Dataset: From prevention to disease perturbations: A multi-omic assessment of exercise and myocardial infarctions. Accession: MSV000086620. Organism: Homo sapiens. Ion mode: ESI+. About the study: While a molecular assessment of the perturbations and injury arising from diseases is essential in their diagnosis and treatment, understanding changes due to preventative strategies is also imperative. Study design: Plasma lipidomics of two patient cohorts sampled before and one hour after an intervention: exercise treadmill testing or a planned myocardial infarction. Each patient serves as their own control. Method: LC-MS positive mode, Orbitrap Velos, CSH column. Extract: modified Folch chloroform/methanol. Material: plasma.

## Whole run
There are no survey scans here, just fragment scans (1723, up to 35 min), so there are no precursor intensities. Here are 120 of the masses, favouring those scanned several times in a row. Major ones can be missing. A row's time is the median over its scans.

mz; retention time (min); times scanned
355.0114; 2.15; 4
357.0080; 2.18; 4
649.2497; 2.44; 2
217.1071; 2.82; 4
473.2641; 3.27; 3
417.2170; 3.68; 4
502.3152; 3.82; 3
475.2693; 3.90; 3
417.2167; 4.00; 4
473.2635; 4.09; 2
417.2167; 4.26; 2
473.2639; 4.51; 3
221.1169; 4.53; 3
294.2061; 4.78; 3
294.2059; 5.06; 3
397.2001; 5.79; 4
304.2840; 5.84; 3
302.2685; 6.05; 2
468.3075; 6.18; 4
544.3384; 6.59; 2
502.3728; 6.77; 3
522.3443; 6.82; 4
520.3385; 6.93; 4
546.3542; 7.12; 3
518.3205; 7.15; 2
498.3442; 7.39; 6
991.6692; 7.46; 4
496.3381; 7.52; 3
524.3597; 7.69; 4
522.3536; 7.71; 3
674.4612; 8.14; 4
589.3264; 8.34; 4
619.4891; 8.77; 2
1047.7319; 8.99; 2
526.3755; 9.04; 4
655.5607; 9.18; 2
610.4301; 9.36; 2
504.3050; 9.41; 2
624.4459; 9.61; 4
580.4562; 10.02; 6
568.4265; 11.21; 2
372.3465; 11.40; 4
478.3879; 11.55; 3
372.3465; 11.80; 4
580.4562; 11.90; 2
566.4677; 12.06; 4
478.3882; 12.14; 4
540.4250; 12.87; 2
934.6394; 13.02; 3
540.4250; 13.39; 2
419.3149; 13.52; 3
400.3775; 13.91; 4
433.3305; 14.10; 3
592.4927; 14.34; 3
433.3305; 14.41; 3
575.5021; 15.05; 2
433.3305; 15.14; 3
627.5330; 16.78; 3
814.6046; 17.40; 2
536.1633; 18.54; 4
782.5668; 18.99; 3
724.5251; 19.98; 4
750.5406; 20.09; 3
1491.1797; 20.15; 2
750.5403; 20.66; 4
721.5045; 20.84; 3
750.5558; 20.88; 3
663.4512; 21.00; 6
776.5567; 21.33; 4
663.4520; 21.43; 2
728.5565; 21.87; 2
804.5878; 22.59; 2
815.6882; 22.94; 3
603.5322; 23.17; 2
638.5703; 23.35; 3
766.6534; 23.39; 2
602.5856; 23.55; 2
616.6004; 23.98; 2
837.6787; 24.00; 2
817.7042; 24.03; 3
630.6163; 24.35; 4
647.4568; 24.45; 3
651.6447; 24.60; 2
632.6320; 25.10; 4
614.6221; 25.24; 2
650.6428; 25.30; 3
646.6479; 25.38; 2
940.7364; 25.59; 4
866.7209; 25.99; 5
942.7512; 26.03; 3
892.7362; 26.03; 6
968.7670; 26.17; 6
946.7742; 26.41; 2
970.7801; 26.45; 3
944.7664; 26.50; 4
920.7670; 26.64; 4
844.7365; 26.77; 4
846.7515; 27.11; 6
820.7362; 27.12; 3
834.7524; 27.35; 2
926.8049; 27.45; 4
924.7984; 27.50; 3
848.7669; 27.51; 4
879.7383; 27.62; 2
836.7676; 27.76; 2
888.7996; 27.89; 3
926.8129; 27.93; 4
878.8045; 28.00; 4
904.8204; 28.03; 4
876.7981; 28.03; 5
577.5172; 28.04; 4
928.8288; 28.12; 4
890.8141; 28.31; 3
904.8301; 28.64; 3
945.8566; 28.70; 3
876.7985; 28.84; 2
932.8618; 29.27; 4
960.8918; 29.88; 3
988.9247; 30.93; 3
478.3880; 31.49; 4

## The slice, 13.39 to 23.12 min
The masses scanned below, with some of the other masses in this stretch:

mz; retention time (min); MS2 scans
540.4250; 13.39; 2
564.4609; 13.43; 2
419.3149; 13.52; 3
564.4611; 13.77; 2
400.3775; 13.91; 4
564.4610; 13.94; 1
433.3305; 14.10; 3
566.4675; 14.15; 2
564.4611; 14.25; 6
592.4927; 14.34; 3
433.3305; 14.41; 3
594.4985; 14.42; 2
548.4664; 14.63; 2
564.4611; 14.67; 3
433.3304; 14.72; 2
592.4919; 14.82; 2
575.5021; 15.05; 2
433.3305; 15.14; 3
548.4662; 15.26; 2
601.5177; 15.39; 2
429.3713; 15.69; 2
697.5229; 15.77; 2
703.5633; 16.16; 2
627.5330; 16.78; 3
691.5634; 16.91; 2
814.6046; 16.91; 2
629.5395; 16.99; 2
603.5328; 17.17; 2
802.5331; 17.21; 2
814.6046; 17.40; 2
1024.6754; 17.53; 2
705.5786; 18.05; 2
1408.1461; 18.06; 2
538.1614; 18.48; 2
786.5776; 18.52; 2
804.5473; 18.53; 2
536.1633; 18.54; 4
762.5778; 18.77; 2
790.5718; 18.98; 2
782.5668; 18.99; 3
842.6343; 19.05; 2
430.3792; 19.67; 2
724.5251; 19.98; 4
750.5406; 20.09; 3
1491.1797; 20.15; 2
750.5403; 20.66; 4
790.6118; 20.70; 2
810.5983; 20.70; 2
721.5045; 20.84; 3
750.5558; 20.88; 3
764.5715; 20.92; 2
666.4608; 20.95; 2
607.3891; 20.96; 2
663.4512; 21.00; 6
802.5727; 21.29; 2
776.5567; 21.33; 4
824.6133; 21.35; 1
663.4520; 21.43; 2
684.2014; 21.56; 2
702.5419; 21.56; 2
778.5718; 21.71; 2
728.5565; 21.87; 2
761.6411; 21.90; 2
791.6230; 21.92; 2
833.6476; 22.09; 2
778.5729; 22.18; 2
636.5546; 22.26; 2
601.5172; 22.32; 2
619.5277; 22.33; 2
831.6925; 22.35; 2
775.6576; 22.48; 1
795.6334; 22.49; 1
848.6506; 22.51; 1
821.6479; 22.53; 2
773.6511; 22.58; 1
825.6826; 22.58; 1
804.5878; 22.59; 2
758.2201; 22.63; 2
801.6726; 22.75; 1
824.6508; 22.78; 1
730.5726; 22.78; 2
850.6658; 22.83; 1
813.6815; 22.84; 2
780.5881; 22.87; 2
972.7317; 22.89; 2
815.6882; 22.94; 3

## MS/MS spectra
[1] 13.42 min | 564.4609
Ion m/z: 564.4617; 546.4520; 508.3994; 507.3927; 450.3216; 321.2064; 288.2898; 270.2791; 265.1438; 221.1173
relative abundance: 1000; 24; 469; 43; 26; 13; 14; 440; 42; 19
Best formula C34H61NO5 as [M+H]+; not identified further.
Assigned peaks:
221.1173 C13H17O3+
265.1438 C15H21O4+
270.2791 C17H36NO+
450.3216 C26H44NO5+
508.3994 C30H54NO5+ (C4H8 lost)
546.4520 C34H60NO4+ (H2O lost)
564.4617 C34H62NO5+ (precursor)

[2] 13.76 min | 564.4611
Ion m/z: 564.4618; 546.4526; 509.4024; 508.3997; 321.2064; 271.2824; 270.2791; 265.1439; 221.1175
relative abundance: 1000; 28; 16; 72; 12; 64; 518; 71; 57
Level 4: C34H61NO5 | [M+H]+.
Assigned peaks:
221.1175 C13H17O3+
265.1439 C15H21O4+
270.2791 C17H36NO+
508.3997 C30H54NO5+ (C4H8 lost)
546.4526 C34H60NO4+ (H2O lost)
564.4618 C34H62NO5+ (precursor)

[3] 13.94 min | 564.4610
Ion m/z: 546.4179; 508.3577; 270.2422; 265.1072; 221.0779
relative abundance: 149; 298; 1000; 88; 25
Formula candidates: C34H62NO5+ 0.47. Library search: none.

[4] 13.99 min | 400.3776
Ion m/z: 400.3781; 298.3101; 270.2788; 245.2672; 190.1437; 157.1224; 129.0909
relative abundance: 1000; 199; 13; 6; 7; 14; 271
Ion formula probably C24H50NO3+. (p = 0.71).
Assigned peaks:
129.0909 C7H13O2+
157.1224 C9H17O2+
270.2788 C17H36NO+
298.3101 C19H40NO+
400.3781 C24H50NO3+ (precursor)

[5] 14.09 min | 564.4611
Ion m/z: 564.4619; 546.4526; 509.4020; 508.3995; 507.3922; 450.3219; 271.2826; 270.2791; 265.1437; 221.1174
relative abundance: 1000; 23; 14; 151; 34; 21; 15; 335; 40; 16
Ion C34H62NO5+; neutral C34H61NO5, RDBE 5; structure open.
Assigned peaks:
221.1174 C13H17O3+
265.1437 C15H21O4+
270.2791 C17H36NO+
450.3219 C26H44NO5+
507.3922 C30H53NO5+•
508.3995 C30H54NO5+ (C4H8 lost)
546.4526 C34H60NO4+ (H2O lost)
564.4619 C34H62NO5+ (precursor)

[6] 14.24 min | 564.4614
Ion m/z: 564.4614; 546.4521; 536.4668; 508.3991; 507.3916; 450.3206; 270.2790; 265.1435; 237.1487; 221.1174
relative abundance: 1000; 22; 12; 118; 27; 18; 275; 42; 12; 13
Best formula C34H61NO5 as [M+H]+; not identified further.
Assigned peaks:
221.1174 C13H17O3+
237.1487 C14H21O3+
265.1435 C15H21O4+
270.2790 C17H36NO+
450.3206 C26H44NO5+
508.3991 C30H54NO5+ (C4H8 lost)
536.4668 C33H62NO4+ (CO lost)
546.4521 C34H60NO4+ (H2O lost)
564.4614 C34H62NO5+ (precursor)

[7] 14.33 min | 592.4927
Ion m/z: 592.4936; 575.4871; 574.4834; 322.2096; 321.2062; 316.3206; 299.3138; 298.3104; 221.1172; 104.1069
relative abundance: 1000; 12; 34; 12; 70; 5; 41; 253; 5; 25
Formula only (level 4): C36H65NO5, [M+H]+.
Assigned peaks:
104.1069 C5H14NO+
298.3104 C19H40NO+
321.2062 C19H29O4+
574.4834 C36H64NO4+ (H2O lost)
592.4936 C36H66NO5+ (precursor)

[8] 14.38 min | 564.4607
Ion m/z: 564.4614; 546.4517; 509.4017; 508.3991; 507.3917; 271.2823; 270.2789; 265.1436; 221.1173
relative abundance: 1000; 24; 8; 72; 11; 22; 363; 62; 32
Best formula C34H61NO5 as [M+H]+; not identified further.
Assigned peaks:
221.1173 C13H17O3+
265.1436 C15H21O4+
270.2789 C17H36NO+
508.3991 C30H54NO5+ (C4H8 lost)
546.4517 C34H60NO4+ (H2O lost)
564.4614 C34H62NO5+ (precursor)

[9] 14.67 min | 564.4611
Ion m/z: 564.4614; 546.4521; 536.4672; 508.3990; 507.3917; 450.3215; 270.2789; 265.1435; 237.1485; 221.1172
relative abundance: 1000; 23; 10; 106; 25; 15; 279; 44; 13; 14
Formula C34H61NO5 ([M+H]+), rings plus double bonds: 5. No structure assigned.
Assigned peaks:
221.1172 C13H17O3+
237.1485 C14H21O3+
265.1435 C15H21O4+
270.2789 C17H36NO+
450.3215 C26H44NO5+
508.3990 C30H54NO5+ (C4H8 lost)
546.4521 C34H60NO4+ (H2O lost)
564.4614 C34H62NO5+ (precursor)

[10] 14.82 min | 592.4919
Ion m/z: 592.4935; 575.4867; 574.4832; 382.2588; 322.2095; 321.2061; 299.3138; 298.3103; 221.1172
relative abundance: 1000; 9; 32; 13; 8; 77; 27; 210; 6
Level 4: C36H65NO5 | [M+H]+.
Assigned peaks:
298.3103 C19H40NO+
321.2061 C19H29O4+
382.2588 C21H36NO5+
574.4832 C36H64NO4+ (H2O lost)
592.4935 C36H66NO5+ (precursor)

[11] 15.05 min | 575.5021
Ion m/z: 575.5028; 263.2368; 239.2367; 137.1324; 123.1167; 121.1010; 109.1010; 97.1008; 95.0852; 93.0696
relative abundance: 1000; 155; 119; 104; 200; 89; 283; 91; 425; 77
Ion formula C37H67O4+; adduct and structure open. (p = 0.99). Likely class: Glycerolipids.
Assigned peaks:
93.0696 C7H9+
95.0852 C7H11+
97.1008 C7H13+
109.1010 C8H13+
121.1010 C9H13+
123.1167 C9H15+
137.1324 C10H17+
239.2367 C16H31O+
263.2368 C18H31O+
575.5028 C37H67O4+ (precursor)

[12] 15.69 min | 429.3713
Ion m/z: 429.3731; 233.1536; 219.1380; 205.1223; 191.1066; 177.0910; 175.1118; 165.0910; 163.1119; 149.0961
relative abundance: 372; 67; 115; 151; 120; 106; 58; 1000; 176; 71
Ion formula C29H49O2+; adduct and structure open. (p = 0.99). Likely class: Prenol lipids.
Assigned peaks:
149.0961 C10H13O+
163.1119 C11H15O+
165.0910 C10H13O2+
175.1118 C12H15O+
177.0910 C11H13O2+
191.1066 C12H15O2+
205.1223 C13H17O2+
219.1380 C14H19O2+
233.1536 C15H21O2+
429.3731 C29H49O2+ (precursor)

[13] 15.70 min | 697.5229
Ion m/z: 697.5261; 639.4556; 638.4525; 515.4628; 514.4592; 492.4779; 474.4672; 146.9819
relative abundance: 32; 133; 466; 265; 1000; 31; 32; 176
[M+Na]+ of SM 32:1;O2, C37H75N2O6P. (p = 0.96).
Assigned peaks:
146.9819 C2H5NaO4P+
638.4525 C34H66NNaO6P+ (C3H9N lost)
697.5261 C37H75N2NaO6P+ (precursor)

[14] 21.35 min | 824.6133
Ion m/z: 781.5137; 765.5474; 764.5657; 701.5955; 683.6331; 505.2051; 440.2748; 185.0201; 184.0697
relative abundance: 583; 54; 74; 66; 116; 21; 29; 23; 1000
Ion formula probably C47H87NO8P+.

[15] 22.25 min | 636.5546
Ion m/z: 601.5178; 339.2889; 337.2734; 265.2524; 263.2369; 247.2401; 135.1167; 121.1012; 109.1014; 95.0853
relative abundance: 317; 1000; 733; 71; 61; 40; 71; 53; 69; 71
The fragments point to diacylglycerol: DG 18:1_18:2, C39H70O5, [M+NH4]+.
Assigned peaks:
95.0853 C7H11+
109.1014 C8H13+
121.1012 C9H13+
135.1167 C10H15+
263.2369 C18H31O+
265.2524 C18H33O+
337.2734 C21H37O3+
339.2889 C21H39O3+
601.5178 C39H69O4+ (H2O + NH3 lost)

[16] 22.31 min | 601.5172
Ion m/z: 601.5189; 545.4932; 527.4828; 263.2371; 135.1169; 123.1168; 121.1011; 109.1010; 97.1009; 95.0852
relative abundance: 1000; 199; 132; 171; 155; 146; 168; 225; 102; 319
Comes out with scan 15, and the two masses fit one molecule, C39H70O5, as [M+NH4]+ there and [M+H-H2O]+ here. So this ion is probably C39H69O4+.
Assigned peaks:
95.0852 C7H11+
97.1009 C7H13+
109.1010 C8H13+
121.1011 C9H13+
123.1168 C9H15+
135.1169 C10H15+
263.2371 C18H31O+
527.4828 C36H63O2+ (C3H6O2 lost)
545.4932 C36H65O3+ (C3H4O lost)
601.5189 C39H69O4+ (precursor)

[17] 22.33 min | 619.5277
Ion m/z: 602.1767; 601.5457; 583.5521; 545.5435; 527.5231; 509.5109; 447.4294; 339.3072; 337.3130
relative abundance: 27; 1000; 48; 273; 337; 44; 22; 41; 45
Elutes with scan 15, and together they fit one molecule, C39H70O5, as [M+NH4]+ there and [M+H]+ here. From this scan alone: Likely inorganic or metal-containing ion. (p = 0.80)

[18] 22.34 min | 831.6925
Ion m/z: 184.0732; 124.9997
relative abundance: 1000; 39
Likely formula C47H95N2O7P ([M+H]+, ion C47H96N2O7P+). (p = 0.83).
Assigned peaks:
184.0732 C5H15NO4P+

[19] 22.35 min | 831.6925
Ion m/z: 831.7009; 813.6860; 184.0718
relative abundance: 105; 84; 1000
Ion formula probably C47H96N2O7P+.

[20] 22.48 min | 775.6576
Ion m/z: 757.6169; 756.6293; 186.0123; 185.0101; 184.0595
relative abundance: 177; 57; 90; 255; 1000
Ion formula probably C44H90N2O6P+. The selected precursor is its M+2 isotope peak.

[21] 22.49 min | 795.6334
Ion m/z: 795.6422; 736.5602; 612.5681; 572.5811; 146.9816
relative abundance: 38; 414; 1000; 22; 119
Likely formula C44H89N2O6P ([M+Na]+, ion C44H89N2NaO6P+). (p = 0.76). Likely class: Sphingolipids.
Assigned peaks:
146.9816 C2H5NaO4P+
612.5681 C39H75NNaO2+
736.5602 C41H80NNaO6P+ (C3H9N lost)
795.6422 C44H89N2NaO6P+ (precursor)

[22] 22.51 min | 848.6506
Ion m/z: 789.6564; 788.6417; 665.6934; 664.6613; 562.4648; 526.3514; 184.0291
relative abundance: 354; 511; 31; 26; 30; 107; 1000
Ion formula probably C50H91NO7P+. This scan alone may not settle the call. (p = 0.79).
Assigned peaks:
184.0291 C8H9O3P+•

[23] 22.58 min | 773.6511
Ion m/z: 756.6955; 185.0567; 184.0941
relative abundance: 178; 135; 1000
Comes out with scan 21, and together they fit one molecule, C44H89N2O6P, as [M+Na]+ there and [M+H]+ here. So this ion is probably C44H90N2O6P+.

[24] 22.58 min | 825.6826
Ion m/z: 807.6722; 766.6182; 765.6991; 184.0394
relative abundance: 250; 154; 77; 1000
Probably SM 43:3;O2, C48H93N2O6P, as [M+H]+. This scan alone may not settle the call. (p = 0.85).
Assigned peaks:
184.0394 C11H6NO2+
807.6722 C48H92N2O5P+ (H2O lost)

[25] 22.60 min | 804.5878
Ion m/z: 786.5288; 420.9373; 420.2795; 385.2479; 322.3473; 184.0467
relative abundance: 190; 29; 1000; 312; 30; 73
Ion formula C47H83NO7P+; adduct and structure open. (p = 0.98) Likely class: Glycerophospholipids. This scan alone may not settle the call.

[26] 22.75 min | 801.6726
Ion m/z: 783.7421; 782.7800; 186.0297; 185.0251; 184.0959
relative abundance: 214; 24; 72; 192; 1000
Tentatively the lipid SM 41:2;O2 (C46H91N2O6P, [M+H]+). The selected precursor is its M+2 isotope peak. (p = 0.69)

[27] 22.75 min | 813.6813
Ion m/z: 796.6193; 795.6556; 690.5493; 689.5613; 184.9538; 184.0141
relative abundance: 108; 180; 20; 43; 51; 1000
Ion formula probably C47H94N2O6P+. This scan alone may not settle the call.

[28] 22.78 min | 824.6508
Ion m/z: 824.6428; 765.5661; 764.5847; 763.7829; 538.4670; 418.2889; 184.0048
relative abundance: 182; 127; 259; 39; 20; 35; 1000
Ion formula probably C48H91NO7P+. This scan alone may not settle the call.

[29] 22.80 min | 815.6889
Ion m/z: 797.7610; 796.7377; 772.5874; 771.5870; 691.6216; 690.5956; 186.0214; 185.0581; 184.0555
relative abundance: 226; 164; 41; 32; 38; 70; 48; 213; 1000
Ion formula probably C47H94N2O6P+. The selected precursor is its M+2 isotope peak.

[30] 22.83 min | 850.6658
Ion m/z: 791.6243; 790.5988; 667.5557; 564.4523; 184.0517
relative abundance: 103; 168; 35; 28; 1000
Probably PC O-42:5, C50H92NO7P, as [M+H]+. This scan alone may not settle the call. (p = 0.75)

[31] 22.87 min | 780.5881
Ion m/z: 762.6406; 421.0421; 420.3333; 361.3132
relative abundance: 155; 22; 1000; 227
Ion formula probably C45H83NO7P+.

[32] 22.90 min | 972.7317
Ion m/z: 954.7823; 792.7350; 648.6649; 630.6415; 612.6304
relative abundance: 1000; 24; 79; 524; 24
Ion formula C54H102NO13+; adduct and structure open. This scan alone may not settle the call. Some main peaks are unassigned, so the spectrum may be mixed.

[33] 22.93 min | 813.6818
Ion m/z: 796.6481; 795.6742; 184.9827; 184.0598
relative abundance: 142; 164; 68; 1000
Ion formula probably C47H94N2O6P+.

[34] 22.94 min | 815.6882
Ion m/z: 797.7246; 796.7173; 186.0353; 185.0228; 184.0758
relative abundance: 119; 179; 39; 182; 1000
Probably SM 42:2;O2, C47H93N2O6P, as [M+H]+. The selected precursor is its M+2 isotope peak. (p = 0.74)

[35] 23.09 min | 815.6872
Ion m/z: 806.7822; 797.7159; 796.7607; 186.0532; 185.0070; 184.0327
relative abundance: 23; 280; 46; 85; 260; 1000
Ion formula probably C47H94N2O6P+. The selected precursor is its M+2 isotope peak.

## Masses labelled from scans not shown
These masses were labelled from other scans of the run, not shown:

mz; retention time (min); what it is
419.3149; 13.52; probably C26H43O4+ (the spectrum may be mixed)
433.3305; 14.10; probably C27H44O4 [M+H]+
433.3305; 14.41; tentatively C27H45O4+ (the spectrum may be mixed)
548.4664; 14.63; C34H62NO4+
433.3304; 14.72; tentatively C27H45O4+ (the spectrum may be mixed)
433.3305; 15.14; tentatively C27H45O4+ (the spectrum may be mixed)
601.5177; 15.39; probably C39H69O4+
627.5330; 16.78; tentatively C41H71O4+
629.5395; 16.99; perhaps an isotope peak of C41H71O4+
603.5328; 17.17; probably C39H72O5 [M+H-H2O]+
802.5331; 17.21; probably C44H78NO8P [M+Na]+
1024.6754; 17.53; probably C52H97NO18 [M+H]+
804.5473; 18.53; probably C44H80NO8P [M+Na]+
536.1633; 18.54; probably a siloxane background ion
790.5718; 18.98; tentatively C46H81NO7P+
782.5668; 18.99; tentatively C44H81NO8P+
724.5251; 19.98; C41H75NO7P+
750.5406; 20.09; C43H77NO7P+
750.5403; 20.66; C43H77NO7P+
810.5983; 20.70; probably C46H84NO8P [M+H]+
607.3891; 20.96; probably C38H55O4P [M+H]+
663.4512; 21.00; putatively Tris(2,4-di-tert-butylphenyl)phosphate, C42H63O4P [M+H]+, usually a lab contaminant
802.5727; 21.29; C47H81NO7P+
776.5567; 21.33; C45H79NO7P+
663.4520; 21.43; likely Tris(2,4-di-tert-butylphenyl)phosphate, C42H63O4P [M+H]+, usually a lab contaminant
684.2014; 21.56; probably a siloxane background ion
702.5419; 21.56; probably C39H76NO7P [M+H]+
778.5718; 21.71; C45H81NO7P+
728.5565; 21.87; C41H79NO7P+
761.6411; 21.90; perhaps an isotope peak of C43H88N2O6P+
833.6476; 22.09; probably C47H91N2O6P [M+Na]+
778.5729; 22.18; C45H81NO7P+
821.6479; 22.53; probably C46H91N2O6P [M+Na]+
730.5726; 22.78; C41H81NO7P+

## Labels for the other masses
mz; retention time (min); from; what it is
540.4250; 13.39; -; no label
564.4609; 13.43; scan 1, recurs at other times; probably C34H61NO5 [M+H]+ (perhaps background, or a peak's tail)
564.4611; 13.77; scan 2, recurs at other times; probably C34H61NO5 [M+H]+ (perhaps background, or a peak's tail)
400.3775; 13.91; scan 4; tentatively C24H50NO3+
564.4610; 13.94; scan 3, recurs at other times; no label (perhaps background, or a peak's tail)
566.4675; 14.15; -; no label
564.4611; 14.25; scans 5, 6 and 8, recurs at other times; probably C34H61NO5 [M+H]+ (perhaps background, or a peak's tail)
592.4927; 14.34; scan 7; probably C36H65NO5 [M+H]+
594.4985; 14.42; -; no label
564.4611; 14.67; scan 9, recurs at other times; probably C34H61NO5 [M+H]+ (perhaps background, or a peak's tail)
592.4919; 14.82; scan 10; probably C36H65NO5 [M+H]+
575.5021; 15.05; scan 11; C37H67O4+
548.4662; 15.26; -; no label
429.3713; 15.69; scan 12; C29H49O2+
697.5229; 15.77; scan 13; SM 32:1;O2, C37H75N2O6P [M+Na]+
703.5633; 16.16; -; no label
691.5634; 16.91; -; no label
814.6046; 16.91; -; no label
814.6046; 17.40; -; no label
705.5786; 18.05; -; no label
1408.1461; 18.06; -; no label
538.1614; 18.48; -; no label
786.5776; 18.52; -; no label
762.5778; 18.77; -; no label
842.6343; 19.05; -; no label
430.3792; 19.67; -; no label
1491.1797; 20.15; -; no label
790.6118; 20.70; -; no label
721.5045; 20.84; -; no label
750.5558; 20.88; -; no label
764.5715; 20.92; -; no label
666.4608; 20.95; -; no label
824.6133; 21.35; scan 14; tentatively C47H87NO8P+
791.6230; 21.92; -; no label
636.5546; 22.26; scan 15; DG 18:1_18:2, C39H70O5 [M+NH4]+
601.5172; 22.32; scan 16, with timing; probably [M+H-H2O]+ of the molecule that gives 636.5546 (DG 18:1_18:2)
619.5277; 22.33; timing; probably [M+H]+ of the molecule that gives 636.5546 (DG 18:1_18:2)
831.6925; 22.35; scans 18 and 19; probably C47H95N2O7P [M+H]+
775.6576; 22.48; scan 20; perhaps an isotope peak of C44H90N2O6P+
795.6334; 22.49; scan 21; probably C44H89N2O6P [M+Na]+
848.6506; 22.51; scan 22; tentatively C50H91NO7P+
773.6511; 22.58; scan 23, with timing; probably [M+H]+ of the molecule that gives 795.6334 (C44H89N2O6P)
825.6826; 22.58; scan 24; likely SM 43:3;O2, C48H93N2O6P [M+H]+
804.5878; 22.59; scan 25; probably C47H83NO7P+
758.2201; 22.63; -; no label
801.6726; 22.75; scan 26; perhaps an isotope peak of C46H92N2O6P+
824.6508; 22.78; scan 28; tentatively C48H91NO7P+
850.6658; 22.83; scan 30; likely PC O-42:5, C50H92NO7P [M+H]+
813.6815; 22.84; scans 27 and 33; tentatively C47H94N2O6P+
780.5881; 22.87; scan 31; tentatively C45H83NO7P+
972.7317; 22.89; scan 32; probably C54H102NO13+ (the spectrum may be mixed)
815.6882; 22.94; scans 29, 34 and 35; perhaps an isotope peak of C47H94N2O6P+

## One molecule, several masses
- At 22.26 min, 3 masses probably come from one molecule, DG 18:1_18:2 (C39H70O5): 636.5546 [M+NH4]+, 619.5277 [M+H]+ and 601.5172 [M+H-H2O]+.
- At 22.49 min, 2 masses probably come from one molecule, C44H89N2O6P: 795.6334 [M+Na]+ and 773.6511 [M+H]+.